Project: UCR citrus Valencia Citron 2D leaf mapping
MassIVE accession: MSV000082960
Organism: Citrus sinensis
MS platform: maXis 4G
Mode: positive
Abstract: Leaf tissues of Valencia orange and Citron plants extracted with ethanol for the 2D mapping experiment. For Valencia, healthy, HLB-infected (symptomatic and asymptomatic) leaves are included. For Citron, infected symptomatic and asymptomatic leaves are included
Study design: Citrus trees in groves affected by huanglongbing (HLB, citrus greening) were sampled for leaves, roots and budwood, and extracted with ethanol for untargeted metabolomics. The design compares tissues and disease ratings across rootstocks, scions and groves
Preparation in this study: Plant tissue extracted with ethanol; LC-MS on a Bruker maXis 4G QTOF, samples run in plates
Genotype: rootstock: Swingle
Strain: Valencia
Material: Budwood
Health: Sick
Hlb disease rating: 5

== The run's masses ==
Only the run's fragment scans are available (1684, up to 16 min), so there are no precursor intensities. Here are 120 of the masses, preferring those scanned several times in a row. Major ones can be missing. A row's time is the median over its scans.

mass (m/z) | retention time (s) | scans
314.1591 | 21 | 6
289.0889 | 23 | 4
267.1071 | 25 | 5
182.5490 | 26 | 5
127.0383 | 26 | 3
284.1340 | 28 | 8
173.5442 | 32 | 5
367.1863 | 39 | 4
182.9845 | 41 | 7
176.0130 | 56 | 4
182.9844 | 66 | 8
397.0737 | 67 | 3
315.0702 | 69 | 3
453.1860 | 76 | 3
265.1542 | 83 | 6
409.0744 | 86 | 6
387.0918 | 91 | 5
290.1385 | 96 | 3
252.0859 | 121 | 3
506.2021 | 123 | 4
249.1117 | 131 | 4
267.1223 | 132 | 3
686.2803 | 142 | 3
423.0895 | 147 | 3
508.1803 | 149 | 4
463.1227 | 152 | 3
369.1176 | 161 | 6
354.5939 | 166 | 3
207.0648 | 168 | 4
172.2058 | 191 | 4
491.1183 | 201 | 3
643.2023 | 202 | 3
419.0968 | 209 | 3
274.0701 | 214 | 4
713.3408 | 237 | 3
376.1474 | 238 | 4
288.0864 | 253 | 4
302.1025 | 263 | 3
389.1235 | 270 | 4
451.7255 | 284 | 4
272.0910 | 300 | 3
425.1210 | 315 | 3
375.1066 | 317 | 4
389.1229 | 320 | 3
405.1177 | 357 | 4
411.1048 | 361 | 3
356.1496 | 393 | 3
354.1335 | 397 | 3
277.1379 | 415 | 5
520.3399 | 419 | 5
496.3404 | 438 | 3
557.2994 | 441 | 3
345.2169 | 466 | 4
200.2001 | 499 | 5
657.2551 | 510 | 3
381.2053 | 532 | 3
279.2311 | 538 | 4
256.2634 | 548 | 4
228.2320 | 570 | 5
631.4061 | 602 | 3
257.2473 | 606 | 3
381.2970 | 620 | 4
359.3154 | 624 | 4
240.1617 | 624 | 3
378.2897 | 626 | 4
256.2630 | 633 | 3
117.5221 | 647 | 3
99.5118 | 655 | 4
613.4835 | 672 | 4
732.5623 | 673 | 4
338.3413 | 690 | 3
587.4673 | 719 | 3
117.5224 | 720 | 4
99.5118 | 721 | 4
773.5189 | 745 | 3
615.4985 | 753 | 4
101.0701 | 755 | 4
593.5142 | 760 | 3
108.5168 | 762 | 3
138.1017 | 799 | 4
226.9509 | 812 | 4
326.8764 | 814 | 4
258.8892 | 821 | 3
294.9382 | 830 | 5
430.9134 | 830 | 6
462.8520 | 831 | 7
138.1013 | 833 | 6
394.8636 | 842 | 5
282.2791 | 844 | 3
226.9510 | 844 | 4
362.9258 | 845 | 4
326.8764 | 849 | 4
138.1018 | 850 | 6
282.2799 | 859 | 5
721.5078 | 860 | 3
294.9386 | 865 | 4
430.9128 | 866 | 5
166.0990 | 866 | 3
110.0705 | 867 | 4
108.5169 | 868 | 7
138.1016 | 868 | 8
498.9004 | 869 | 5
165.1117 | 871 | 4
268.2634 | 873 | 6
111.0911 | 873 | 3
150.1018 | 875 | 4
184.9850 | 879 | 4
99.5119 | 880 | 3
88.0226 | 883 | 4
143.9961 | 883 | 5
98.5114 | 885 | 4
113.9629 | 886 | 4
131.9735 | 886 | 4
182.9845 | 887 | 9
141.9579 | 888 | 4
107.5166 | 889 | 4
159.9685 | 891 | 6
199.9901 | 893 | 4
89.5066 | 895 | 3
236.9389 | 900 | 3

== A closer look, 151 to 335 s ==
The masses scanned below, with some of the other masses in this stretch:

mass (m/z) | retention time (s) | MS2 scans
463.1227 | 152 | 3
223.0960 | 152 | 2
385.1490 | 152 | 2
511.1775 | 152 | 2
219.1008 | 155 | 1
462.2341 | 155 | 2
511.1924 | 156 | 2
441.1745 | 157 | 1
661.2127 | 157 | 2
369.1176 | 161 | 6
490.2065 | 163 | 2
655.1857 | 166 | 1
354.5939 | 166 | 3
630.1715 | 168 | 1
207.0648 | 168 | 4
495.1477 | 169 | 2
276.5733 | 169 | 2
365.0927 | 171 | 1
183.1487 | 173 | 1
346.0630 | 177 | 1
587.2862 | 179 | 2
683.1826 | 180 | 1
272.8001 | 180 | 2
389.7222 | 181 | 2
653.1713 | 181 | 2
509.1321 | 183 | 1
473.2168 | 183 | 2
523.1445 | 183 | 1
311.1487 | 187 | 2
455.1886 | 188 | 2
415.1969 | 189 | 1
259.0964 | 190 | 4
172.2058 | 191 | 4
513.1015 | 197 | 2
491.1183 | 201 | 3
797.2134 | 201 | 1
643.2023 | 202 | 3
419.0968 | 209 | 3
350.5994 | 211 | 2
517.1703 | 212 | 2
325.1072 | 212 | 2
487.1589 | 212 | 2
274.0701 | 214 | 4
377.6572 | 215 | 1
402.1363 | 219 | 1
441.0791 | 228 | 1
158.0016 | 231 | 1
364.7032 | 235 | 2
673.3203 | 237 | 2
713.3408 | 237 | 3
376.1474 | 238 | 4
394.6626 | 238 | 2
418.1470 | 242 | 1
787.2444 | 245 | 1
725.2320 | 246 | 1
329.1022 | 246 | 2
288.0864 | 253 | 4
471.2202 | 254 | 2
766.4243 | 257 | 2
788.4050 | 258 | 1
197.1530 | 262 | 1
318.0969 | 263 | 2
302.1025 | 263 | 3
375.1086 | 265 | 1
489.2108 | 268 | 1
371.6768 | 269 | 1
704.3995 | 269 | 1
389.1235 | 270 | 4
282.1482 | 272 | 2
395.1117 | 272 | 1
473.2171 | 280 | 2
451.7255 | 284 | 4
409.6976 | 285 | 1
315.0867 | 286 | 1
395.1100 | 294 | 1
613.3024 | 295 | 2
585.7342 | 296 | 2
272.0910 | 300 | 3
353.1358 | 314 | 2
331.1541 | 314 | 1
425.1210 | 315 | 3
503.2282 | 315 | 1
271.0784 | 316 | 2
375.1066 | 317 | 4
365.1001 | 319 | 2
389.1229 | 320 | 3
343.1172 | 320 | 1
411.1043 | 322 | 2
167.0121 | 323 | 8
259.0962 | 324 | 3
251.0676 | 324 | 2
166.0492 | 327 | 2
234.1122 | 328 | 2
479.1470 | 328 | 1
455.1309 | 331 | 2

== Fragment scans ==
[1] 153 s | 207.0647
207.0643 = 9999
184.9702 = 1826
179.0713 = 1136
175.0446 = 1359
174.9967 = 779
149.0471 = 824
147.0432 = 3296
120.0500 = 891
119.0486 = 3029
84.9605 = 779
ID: Ion C11H11O4+, likely [M+H]+ of C11H10O4; structure open.

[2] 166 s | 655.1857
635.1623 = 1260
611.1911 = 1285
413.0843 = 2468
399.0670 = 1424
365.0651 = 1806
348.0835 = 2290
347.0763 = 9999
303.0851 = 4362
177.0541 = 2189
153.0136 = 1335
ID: The ion is C29H35O17+. Estimated probability 1.00.
Peak assignments:
m/z 611.1911 C28H35O15+ (CO2 lost)
m/z 413.0843 C21H17O9+
m/z 399.0670 C20H15O9+
m/z 347.0763 C17H15O8+
m/z 303.0851 C16H15O6+
m/z 177.0541 C10H9O3+

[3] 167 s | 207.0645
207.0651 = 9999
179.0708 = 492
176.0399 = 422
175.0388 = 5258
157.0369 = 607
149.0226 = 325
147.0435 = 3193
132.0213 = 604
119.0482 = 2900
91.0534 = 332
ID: The ion is C11H11O4+. Possibly formed in the source. Estimated probability 1.00.
Peak assignments:
m/z 207.0651 C11H11O4+ (precursor)
m/z 179.0708 C10H11O3+ (CO lost)
m/z 175.0388 C10H7O3+ (CH4O lost)
m/z 149.0226 C8H5O3+ (C3H6O lost)
m/z 147.0435 C9H7O2+ (C2H4O2 lost)
m/z 119.0482 C8H7O+ (C3H4O3 lost)
m/z 91.0534 C7H7+ (C4H4O4 lost)

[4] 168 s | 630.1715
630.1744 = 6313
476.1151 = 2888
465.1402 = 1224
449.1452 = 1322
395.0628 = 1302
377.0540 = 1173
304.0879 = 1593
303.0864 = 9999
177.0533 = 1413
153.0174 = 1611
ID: Ranked ion formulas (unconfirmed): C26H32NO17+ 0.09. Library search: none.

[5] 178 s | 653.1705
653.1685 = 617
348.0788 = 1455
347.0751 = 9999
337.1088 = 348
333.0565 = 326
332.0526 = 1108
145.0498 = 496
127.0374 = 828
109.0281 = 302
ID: Level 3: related to the [M+H]+ ion of Spinacetin 3-gentiobioside, COc1cc(-c2oc3cc(O)c(OC)c(O)c3c(=O)c2OC2OC(COC3OC(CO)C(O)C(O)C3O)C(O)C(O)C2O)ccc1O, with -H2O (-18.0106 Da). Ion formula C29H33O17+. The scaffold is a hypothesis.
Peak assignments:
m/z 653.1685 C29H33O17+ (precursor)
m/z 347.0751 C17H15O8+
m/z 145.0498 C6H9O4+
m/z 127.0374 C6H7O3+
m/z 109.0281 C6H5O2+

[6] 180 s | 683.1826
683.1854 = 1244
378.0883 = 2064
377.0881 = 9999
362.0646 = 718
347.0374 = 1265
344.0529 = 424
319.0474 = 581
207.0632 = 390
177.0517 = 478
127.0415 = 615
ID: Ion C30H35O18+, likely [M+H]+ of C30H34O18; structure open. Estimated probability 0.90.
Peak assignments:
m/z 683.1854 C30H35O18+ (precursor)
m/z 377.0881 C18H17O9+
m/z 347.0374 C16H11O9+

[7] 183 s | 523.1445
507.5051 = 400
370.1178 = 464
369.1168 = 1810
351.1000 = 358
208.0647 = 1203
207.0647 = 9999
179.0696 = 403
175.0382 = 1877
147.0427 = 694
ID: Ion C24H27O13+, likely [M+H]+ of C24H26O13; structure open. Estimated probability 0.96.
Peak assignments:
m/z 369.1168 C17H21O9+ (C7H6O4 lost)
m/z 207.0647 C11H11O4+
m/z 179.0696 C10H11O3+
m/z 175.0382 C10H7O3+
m/z 147.0427 C9H7O2+

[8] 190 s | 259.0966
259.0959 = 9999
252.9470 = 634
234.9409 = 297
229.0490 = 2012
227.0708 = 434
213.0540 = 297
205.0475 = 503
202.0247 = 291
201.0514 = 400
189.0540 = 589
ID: The ion is C15H15O4+. Estimated probability 0.99.
Ranked candidates for C15H14O4 [M+H]+:
5-Methoxyseselin, COc1cc2c(c3oc(=O)ccc13)C=CC(C)(C)O2, p=0.10
Xanthoxyletin, COc1c2c(cc3oc(=O)ccc13)OC(C)(C)C=C2, p=0.07
Alloxanthoxyletin, COc1cc2oc(=O)ccc2c2c1C=CC(C)(C)O2, p=0.07
4-methoxy-8,8-dimethylpyrano[2,3-f]chromen-2-one, COc1cc(=O)oc2c3c(ccc12)OC(C)(C)C=C3, p=0.06
3-methoxy-8,8-dimethylpyrano[2,3-f]chromen-2-one, COc1cc2ccc3c(c2oc1=O)C=CC(C)(C)O3, p=0.03
other, p=0.67
Peak assignments:
m/z 259.0959 C15H15O4+ (precursor)
m/z 229.0490 C13H9O4+ (C2H6 lost)
m/z 227.0708 C14H11O3+ (CH4O lost)
m/z 213.0540 C13H9O3+ (C2H6O lost)
m/z 205.0475 C11H9O4+ (C4H6 lost)
m/z 189.0540 C11H9O3+ (C4H6O lost)

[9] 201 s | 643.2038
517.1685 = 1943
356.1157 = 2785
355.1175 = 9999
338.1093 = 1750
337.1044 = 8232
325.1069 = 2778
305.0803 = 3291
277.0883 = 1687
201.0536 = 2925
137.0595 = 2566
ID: The ion is C32H35O14+. Estimated probability 0.98. Likely class: 2-arylbenzofuran flavonoids.
Peak assignments:
m/z 517.1685 C26H29O11+ (C6H6O3 lost)
m/z 355.1175 C20H19O6+
m/z 337.1044 C20H17O5+
m/z 325.1069 C19H17O5+
m/z 305.0803 C19H13O4+
m/z 201.0536 C12H9O3+
m/z 137.0595 C8H9O2+

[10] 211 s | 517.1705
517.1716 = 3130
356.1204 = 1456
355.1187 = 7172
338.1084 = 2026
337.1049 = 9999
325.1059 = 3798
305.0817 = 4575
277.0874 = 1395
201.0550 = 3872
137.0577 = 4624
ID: The ion is C26H29O11+. Estimated probability 0.99.
Peak assignments:
m/z 517.1716 C26H29O11+ (precursor)
m/z 355.1187 C20H19O6+ (C6H10O5 lost)
m/z 337.1049 C20H17O5+ (C6H12O6 lost)
m/z 325.1059 C19H17O5+ (C7H12O6 lost)
m/z 305.0817 C19H13O4+
m/z 277.0874 C18H13O3+
m/z 201.0550 C12H9O3+

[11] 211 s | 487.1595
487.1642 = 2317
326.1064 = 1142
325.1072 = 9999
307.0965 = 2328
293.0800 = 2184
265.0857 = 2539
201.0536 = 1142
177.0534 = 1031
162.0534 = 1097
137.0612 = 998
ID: The ion is C25H27O10+. Estimated probability 0.95.
Peak assignments:
m/z 487.1642 C25H27O10+ (precursor)
m/z 325.1072 C19H17O5+ (C6H10O5 lost)
m/z 307.0965 C19H15O4+ (C6H12O6 lost)
m/z 293.0800 C18H13O4+ (C7H14O6 lost)
m/z 265.0857 C17H13O3+
m/z 201.0536 C12H9O3+
m/z 177.0534 C10H9O3+

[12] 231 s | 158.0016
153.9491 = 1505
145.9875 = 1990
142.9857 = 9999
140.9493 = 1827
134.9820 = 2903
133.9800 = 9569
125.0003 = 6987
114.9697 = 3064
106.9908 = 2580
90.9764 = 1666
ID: Likely inorganic or metal-containing ion. Estimated probability 0.80.

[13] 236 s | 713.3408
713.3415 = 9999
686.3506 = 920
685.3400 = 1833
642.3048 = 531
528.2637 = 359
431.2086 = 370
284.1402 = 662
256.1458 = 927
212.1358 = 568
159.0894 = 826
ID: Ion C37H45N8O7+, likely [M+H]+ of C37H44N8O7; structure open. Estimated probability 0.94.
Ranked candidates for C37H44N8O7 [M+H]+:
CC1NC(=O)CNC(=O)CNC(=O)C(Cc2ccccc2)NC(=O)C(Cc2c[nH]c3ccccc23)NC(=O)C2CCCN2C(=O)C2CCCN2C1=O (in silico), p=0.21
other, p=0.79
Peak assignments:
m/z 713.3415 C37H45N8O7+ (precursor)
m/z 685.3400 C36H45N8O6+ (CO lost)
m/z 642.3048 C34H40N7O6+ (C3H5NO lost)
m/z 284.1402 C16H18N3O2+
m/z 212.1358 C5H18N5O4+

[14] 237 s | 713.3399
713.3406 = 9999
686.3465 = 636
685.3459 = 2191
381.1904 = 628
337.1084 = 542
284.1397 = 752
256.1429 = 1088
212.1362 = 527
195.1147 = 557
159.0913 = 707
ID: Ion C37H45N8O7+, likely [M+H]+ of C37H44N8O7; structure open. Estimated probability 0.94. Likely class: Carboxylic acids and derivatives.
Ranked candidates for C37H44N8O7 [M+H]+:
CC1NC(=O)CNC(=O)CNC(=O)C(Cc2ccccc2)NC(=O)C(Cc2c[nH]c3ccccc23)NC(=O)C2CCCN2C(=O)C2CCCN2C1=O (in silico), p=0.21
other, p=0.79
Peak assignments:
m/z 713.3406 C37H45N8O7+ (precursor)
m/z 685.3459 C36H45N8O6+ (CO lost)
m/z 284.1397 C16H18N3O2+
m/z 256.1429 C15H18N3O+
m/z 212.1362 C5H18N5O4+
m/z 159.0913 C10H11N2+

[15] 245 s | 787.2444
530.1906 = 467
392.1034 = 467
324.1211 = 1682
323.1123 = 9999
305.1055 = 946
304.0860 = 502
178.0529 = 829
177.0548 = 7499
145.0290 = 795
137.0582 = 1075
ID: Ion C38H43O18+, likely [M+H]+ of C38H42O18; structure open. Estimated probability 0.93.
Peak assignments:
m/z 323.1123 C16H19O7+
m/z 305.1055 C9H21O11+
m/z 177.0548 C10H9O3+
m/z 145.0290 C9H5O2+
m/z 137.0582 C8H9O2+

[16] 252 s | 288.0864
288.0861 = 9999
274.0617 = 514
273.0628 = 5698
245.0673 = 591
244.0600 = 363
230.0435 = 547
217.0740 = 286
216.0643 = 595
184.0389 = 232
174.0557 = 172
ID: Ion C15H14NO5+, likely [M+H]+ of C15H13NO5; structure open. Estimated probability 1.00.
Peak assignments:
m/z 288.0861 C15H14NO5+ (precursor)
m/z 244.0600 C13H10NO4+ (C2H4O lost)
m/z 230.0435 C12H8NO4+ (C3H6O lost)
m/z 216.0643 C12H10NO3+ (C3H4O2 lost)
m/z 184.0389 C11H6NO2+ (C4H8O3 lost)

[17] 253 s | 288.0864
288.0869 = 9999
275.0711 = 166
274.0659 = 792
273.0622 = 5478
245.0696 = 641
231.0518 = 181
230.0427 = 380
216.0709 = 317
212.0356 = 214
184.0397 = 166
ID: Ion C15H14NO5+, likely [M+H]+ of C15H13NO5; structure open. Estimated probability 0.96.
Peak assignments:
m/z 288.0869 C15H14NO5+ (precursor)
m/z 230.0427 C12H8NO4+ (C3H6O lost)

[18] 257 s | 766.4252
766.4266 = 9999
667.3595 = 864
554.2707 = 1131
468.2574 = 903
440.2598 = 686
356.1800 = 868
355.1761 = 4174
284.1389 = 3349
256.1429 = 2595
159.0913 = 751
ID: Ion C38H56N9O8+, likely [M+H]+ of C38H55N9O8; structure open. Estimated probability 0.95.
Peak assignments:
m/z 766.4266 C38H56N9O8+ (precursor)
m/z 667.3595 C33H47N8O7+ (C5H9NO lost)
m/z 159.0913 C10H11N2+

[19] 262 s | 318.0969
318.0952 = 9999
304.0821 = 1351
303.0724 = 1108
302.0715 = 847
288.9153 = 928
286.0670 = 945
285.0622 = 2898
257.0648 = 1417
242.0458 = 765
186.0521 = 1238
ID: Ion C16H16NO6+, likely [M+H]+ of C16H15NO6; structure open. Estimated probability 0.91.
Ranked candidates for C16H15NO6 [M+H]+:
COc1ccc2c(=O)c3c(O)cc(OC)c(O)c3n(C)c2c1O, p=0.20
1,3,6-trihydroxy-2,5-dimethoxy-10-methylacridin-9-one, COc1c(O)cc2c(c1O)c(=O)c1ccc(O)c(OC)c1n2C, p=0.04
1,5,6-trihydroxy-2,3-dimethoxy-10-methylacridin-9-one, COc1cc2c(c(O)c1OC)c(=O)c1ccc(O)c(O)c1n2C, p=0.03
other, p=0.73
Peak assignments:
m/z 318.0952 C16H16NO6+ (precursor)
m/z 304.0821 C15H14NO6+ (CH2 lost)
m/z 242.0458 C13H8NO4+ (C3H8O2 lost)

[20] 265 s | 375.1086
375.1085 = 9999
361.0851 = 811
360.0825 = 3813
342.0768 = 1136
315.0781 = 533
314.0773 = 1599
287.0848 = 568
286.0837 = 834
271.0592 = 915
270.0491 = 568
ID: Tentative composition C19H19O8+. Estimated probability 0.69.
Peak assignments:
m/z 375.1085 C19H19O8+ (precursor)
m/z 271.0592 C15H11O5+ (C4H8O3 lost)

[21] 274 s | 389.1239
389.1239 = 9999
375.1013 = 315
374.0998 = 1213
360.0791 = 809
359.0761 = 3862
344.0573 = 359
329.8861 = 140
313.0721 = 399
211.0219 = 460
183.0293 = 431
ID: Ion C20H21O8+, likely [M+H]+ of C20H20O8; structure open. Estimated probability 0.96.
Peak assignments:
m/z 389.1239 C20H21O8+ (precursor)
m/z 359.0761 C18H15O8+ (C2H6 lost)
m/z 313.0721 C17H13O6+ (C3H8O2 lost)
m/z 211.0219 C9H7O6+ (C11H14O2 lost)
m/z 183.0293 C8H7O5+

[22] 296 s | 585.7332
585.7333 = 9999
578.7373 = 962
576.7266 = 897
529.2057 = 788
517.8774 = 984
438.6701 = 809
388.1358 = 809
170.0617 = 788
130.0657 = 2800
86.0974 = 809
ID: By mass alone: 130.0657 C9H8N+, 86.0974 C5H12N+. Commonly read as 130.0657 (indole methylene), 86.0974 (leucine or isoleucine immonium), though other structures fit. Formula: undetermined. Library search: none.

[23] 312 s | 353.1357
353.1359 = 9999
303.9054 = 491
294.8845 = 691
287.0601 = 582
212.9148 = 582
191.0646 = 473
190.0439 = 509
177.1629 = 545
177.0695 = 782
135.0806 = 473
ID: Tentative composition C21H21O5+. This scan alone may not settle the call.

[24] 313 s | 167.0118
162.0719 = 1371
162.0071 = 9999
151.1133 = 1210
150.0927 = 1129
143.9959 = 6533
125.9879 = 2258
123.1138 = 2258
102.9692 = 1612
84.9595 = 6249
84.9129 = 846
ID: Likely calcium adduct ion: CaC5H7N2O2+. Estimated probability 0.86.

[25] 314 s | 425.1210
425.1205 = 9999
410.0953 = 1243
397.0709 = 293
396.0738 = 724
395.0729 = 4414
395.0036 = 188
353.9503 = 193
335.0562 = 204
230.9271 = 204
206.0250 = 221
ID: Ion C21H22NaO8+, likely [M+Na]+ of C21H22O8; structure open. Estimated probability 0.88.
Peak assignments:
m/z 425.1205 C21H22NaO8+ (precursor)
m/z 395.0729 C19H16NaO8+ (C2H6 lost)

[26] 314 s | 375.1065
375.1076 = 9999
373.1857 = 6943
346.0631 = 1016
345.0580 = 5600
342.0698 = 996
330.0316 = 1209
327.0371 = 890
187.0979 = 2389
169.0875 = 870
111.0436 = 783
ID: Tentative composition C19H19O8+. This scan alone may not settle the call.

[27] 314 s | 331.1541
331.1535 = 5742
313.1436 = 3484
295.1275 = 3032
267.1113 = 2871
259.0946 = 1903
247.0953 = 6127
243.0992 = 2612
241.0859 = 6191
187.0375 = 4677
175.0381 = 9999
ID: The ion is C19H23O5+. Estimated probability 0.93.
Ranked candidates:
CC(C)C(=O)Cc1c(OCC(O)C(C)(C)O)ccc2ccc(=O)oc12 as [M+H-H2O]+, p=0.29
CC(C)C(=O)Cc1c(OCC2OC2(C)C)ccc2ccc(=O)oc12 as [M+H]+, p=0.06
other, p=0.65
Peak assignments:
m/z 331.1535 C19H23O5+ (precursor)
m/z 313.1436 C19H21O4+ (H2O lost)
m/z 259.0946 C15H15O4+ (C4H8O lost)
m/z 247.0953 C14H15O4+ (C5H8O lost)
m/z 243.0992 C15H15O3+ (C4H8O2 lost)
m/z 241.0859 C15H13O3+ (C4H10O2 lost)
m/z 187.0375 C11H7O3+ (C8H16O2 lost)
m/z 175.0381 C10H7O3+ (C9H16O2 lost)

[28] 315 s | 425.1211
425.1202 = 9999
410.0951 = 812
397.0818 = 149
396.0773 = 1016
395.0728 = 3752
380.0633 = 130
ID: Ion C21H22NaO8+, likely [M+Na]+ of C21H22O8; structure open. This scan alone may not settle the call. Estimated probability 0.82.
Peak assignments:
m/z 425.1202 C21H22NaO8+ (precursor)
m/z 395.0728 C19H16NaO8+ (C2H6 lost)

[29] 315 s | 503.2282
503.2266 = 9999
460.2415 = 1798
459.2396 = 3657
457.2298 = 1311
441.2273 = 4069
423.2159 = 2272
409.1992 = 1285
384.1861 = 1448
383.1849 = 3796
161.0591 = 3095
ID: Tentative composition C27H35O9+. Estimated probability 0.55.
Ranked candidates for C27H34O9 [M+H]+:
Cyclocalamin, COC(=O)CC1OC(C)(C)C2C(=O)C(O)C3(C)C(CCC4(C)C(c5ccoc5)OC(=O)C5OC543)C12C, p=0.20
COC(=O)CC1OC(C)(C)C2CC(=O)C3(C)C(CCC4(C)C(c5ccoc5)OC(=O)C5OC543)C12CO, p=0.05
Isocyclocalamin, COC(=O)CC1OC(C)(C)C2C(O)C(=O)C3(C)C(CCC4(C)C(c5ccoc5)OC(=O)C5OC543)C12C, p=0.05
other, p=0.70
Peak assignments:
m/z 503.2266 C27H35O9+ (precursor)
m/z 459.2396 C26H35O7+ (CO2 lost)
m/z 441.2273 C26H33O6+ (CH2O3 lost)
m/z 423.2159 C26H31O5+ (CH4O4 lost)
m/z 409.1992 C25H29O5+ (C2H6O4 lost)
m/z 383.1849 C23H27O5+ (C4H8O4 lost)
m/z 161.0591 C10H9O2+

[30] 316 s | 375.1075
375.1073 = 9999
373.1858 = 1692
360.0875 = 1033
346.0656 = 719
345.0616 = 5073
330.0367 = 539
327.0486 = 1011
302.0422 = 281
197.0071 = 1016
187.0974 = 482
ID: [M+H]+ of C19H18O8; a weak lead is Gardenin D, COc1ccc(-c2cc(=O)c3c(O)c(OC)c(OC)c(OC)c3o2)cc1O or something close to it. Estimated probability 0.51.
Peak assignments:
m/z 375.1073 C19H19O8+ (precursor)
m/z 345.0616 C17H13O8+ (C2H6 lost)
m/z 327.0486 C17H11O7+
m/z 197.0071 C8H5O6+ (C11H14O2 lost)

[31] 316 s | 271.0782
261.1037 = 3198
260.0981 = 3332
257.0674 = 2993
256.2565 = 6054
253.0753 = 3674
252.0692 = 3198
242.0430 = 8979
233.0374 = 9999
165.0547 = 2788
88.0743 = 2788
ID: By mass alone: 88.0743 C4H10NO+. Formula: undetermined. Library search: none.

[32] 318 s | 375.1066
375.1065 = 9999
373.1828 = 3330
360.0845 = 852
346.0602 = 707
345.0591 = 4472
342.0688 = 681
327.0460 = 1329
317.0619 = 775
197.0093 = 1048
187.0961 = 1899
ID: The ion is C19H19O8+. This scan alone may not settle the call.

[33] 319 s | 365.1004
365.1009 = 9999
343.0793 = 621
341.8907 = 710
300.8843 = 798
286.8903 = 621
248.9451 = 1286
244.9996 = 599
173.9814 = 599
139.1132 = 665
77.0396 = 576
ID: Tentative composition C19H18NaO6+. This scan alone may not settle the call.

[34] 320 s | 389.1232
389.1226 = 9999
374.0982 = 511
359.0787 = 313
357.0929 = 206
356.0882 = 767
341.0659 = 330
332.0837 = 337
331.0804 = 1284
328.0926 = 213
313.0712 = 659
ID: Tentative: Artemetin (C20H20O8, [M+H]+), COc1ccc(-c2oc3cc(OC)c(OC)c(O)c3c(=O)c2OC)cc1OC, or a close isomer.
Peak assignments:
m/z 389.1226 C20H21O8+ (precursor)
m/z 359.0787 C18H15O8+ (C2H6 lost)
m/z 341.0659 C18H13O7+
m/z 331.0804 C17H15O7+ (C3H6O lost)
m/z 313.0712 C17H13O6+ (C3H8O2 lost)

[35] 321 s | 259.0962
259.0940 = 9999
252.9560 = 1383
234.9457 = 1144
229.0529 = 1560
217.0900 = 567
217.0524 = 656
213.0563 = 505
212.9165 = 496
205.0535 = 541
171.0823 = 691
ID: Tentative composition C15H15O4+.

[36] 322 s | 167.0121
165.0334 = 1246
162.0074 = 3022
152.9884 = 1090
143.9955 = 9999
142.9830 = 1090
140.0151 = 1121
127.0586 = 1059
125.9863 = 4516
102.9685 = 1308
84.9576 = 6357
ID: Likely calcium adduct ion: CaC5H7N2O2+. This scan alone may not settle the call. Estimated probability 0.83.

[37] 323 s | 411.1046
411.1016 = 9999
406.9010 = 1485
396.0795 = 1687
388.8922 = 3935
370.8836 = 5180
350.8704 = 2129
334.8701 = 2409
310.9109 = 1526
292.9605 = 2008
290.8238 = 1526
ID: Elutes with scan 34, and the two masses fit one molecule, C20H20O8, as [M+H]+ there and [M+Na]+ here. That would make the ion C20H20NaO8+.

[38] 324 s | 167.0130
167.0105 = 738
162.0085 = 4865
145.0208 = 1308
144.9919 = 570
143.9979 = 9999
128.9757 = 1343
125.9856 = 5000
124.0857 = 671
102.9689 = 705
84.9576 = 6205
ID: Likely calcium adduct ion: CaC5H7N2O2+. This scan alone may not settle the call. Estimated probability 0.83.

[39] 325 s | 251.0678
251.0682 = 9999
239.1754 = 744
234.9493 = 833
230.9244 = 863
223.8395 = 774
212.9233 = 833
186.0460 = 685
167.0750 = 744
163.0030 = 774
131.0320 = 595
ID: The ion is C14H12NaO3+. This ion alone may not settle the call.

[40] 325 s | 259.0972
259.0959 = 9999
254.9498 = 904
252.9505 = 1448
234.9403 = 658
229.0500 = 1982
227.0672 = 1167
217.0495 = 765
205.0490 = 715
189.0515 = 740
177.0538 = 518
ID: Tentative composition C15H15O4+.

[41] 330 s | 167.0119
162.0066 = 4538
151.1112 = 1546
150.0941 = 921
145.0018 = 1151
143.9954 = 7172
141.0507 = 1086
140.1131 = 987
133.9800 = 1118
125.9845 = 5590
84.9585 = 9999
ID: Likely calcium adduct ion: CaC5H7N2O2+. This scan alone may not settle the call. Estimated probability 0.84.

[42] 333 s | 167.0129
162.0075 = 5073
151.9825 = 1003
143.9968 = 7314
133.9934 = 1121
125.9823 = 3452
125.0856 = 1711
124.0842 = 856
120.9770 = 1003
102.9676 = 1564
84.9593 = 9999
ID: Likely inorganic or metal-containing ion. Estimated probability 0.80.

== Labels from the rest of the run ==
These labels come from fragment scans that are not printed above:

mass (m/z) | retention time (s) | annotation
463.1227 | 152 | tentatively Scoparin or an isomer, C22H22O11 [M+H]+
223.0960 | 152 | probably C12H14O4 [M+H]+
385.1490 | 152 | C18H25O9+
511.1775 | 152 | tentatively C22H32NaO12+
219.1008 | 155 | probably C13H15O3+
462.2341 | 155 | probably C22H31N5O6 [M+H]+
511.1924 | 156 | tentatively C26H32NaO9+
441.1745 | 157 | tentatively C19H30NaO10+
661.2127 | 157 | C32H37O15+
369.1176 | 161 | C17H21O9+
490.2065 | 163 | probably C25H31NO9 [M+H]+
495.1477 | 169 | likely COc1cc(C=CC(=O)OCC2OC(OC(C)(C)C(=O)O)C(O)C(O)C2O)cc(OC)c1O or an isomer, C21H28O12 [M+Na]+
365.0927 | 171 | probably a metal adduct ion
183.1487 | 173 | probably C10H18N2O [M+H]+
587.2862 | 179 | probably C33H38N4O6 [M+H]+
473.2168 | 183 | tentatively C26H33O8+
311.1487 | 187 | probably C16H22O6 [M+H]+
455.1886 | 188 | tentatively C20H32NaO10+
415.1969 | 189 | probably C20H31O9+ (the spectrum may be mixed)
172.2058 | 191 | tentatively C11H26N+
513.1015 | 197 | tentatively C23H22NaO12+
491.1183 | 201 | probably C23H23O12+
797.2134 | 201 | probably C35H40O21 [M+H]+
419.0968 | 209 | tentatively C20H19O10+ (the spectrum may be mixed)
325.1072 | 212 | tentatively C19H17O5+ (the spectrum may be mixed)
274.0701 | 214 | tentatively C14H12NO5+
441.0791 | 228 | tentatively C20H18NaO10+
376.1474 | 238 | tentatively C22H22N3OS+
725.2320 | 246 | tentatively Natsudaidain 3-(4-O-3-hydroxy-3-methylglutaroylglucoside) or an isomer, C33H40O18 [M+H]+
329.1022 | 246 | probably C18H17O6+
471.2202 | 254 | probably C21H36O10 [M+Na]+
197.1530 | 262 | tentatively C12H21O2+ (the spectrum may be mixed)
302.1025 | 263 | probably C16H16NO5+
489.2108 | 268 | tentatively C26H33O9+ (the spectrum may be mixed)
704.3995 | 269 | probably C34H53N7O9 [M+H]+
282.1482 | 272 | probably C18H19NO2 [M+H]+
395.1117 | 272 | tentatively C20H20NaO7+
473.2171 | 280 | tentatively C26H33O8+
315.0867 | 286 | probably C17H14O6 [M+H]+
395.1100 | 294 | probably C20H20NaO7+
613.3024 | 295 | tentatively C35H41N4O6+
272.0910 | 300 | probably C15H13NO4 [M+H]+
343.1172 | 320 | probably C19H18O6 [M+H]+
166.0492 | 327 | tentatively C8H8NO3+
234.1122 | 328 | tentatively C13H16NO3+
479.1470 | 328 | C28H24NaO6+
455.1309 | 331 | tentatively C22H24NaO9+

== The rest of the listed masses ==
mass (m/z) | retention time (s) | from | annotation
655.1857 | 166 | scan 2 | C29H35O17+
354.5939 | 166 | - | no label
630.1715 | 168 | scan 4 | no label
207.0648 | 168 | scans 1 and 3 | probably C11H10O4 [M+H]+
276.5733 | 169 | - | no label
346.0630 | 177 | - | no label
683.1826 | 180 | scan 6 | probably C30H34O18 [M+H]+
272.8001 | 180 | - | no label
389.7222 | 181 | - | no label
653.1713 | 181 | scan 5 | C29H33O17+
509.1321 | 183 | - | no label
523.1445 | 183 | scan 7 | probably C24H26O13 [M+H]+
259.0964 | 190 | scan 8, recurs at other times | C15H15O4+ (perhaps background, or a peak's tail)
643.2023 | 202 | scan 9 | C32H35O14+
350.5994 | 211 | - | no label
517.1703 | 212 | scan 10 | C26H29O11+
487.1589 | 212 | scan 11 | C25H27O10+
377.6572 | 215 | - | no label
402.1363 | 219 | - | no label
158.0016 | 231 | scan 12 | probably an inorganic or metal-containing ion
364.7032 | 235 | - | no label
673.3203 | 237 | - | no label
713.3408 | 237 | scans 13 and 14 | probably C37H44N8O7 [M+H]+
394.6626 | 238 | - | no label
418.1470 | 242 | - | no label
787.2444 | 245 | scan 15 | probably C38H42O18 [M+H]+
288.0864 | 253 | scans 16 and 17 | probably C15H13NO5 [M+H]+
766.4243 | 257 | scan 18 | probably C38H55N9O8 [M+H]+
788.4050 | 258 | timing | probably [M+Na]+ of the molecule that gives 766.4243 (C38H55N9O8)
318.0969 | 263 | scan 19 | probably C16H15NO6 [M+H]+
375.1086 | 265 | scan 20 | tentatively C19H19O8+
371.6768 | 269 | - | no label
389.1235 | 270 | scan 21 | probably C20H20O8 [M+H]+
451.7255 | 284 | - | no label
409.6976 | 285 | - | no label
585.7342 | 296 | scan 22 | no label
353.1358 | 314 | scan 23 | tentatively C21H21O5+
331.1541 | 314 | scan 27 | C19H23O5+
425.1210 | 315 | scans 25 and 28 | probably C21H22O8 [M+Na]+
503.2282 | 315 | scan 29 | tentatively C27H35O9+
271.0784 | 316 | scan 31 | no label
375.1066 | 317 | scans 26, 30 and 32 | tentatively Gardenin D or an isomer, C19H18O8 [M+H]+
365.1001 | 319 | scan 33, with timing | probably [M+Na]+ of the molecule that gives 343.1172 (C19H18O6)
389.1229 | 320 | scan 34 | tentatively Artemetin or an isomer, C20H20O8 [M+H]+
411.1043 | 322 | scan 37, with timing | probably [M+Na]+ of the molecule that gives 389.1229 (tentatively Artemetin or an isomer)
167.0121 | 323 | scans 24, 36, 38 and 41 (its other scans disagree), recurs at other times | probably a calcium adduct ion (perhaps background, or a peak's tail)
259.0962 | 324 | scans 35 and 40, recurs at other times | tentatively C15H15O4+ (perhaps background, or a peak's tail)
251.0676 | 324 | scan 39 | probably C14H12NaO3+

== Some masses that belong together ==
- At 257 s, 2 masses probably come from one molecule, C38H55N9O8: 766.4243 [M+H]+ and 788.4050 [M+Na]+.
- At 320 s, 2 masses probably come from one molecule, tentatively Artemetin or an isomer (C20H20O8): 389.1229 [M+H]+ and 411.1043 [M+Na]+.
- At 320 s, 2 masses probably come from one molecule, C19H18O6: 343.1172 [M+H]+ and 365.1001 [M+Na]+.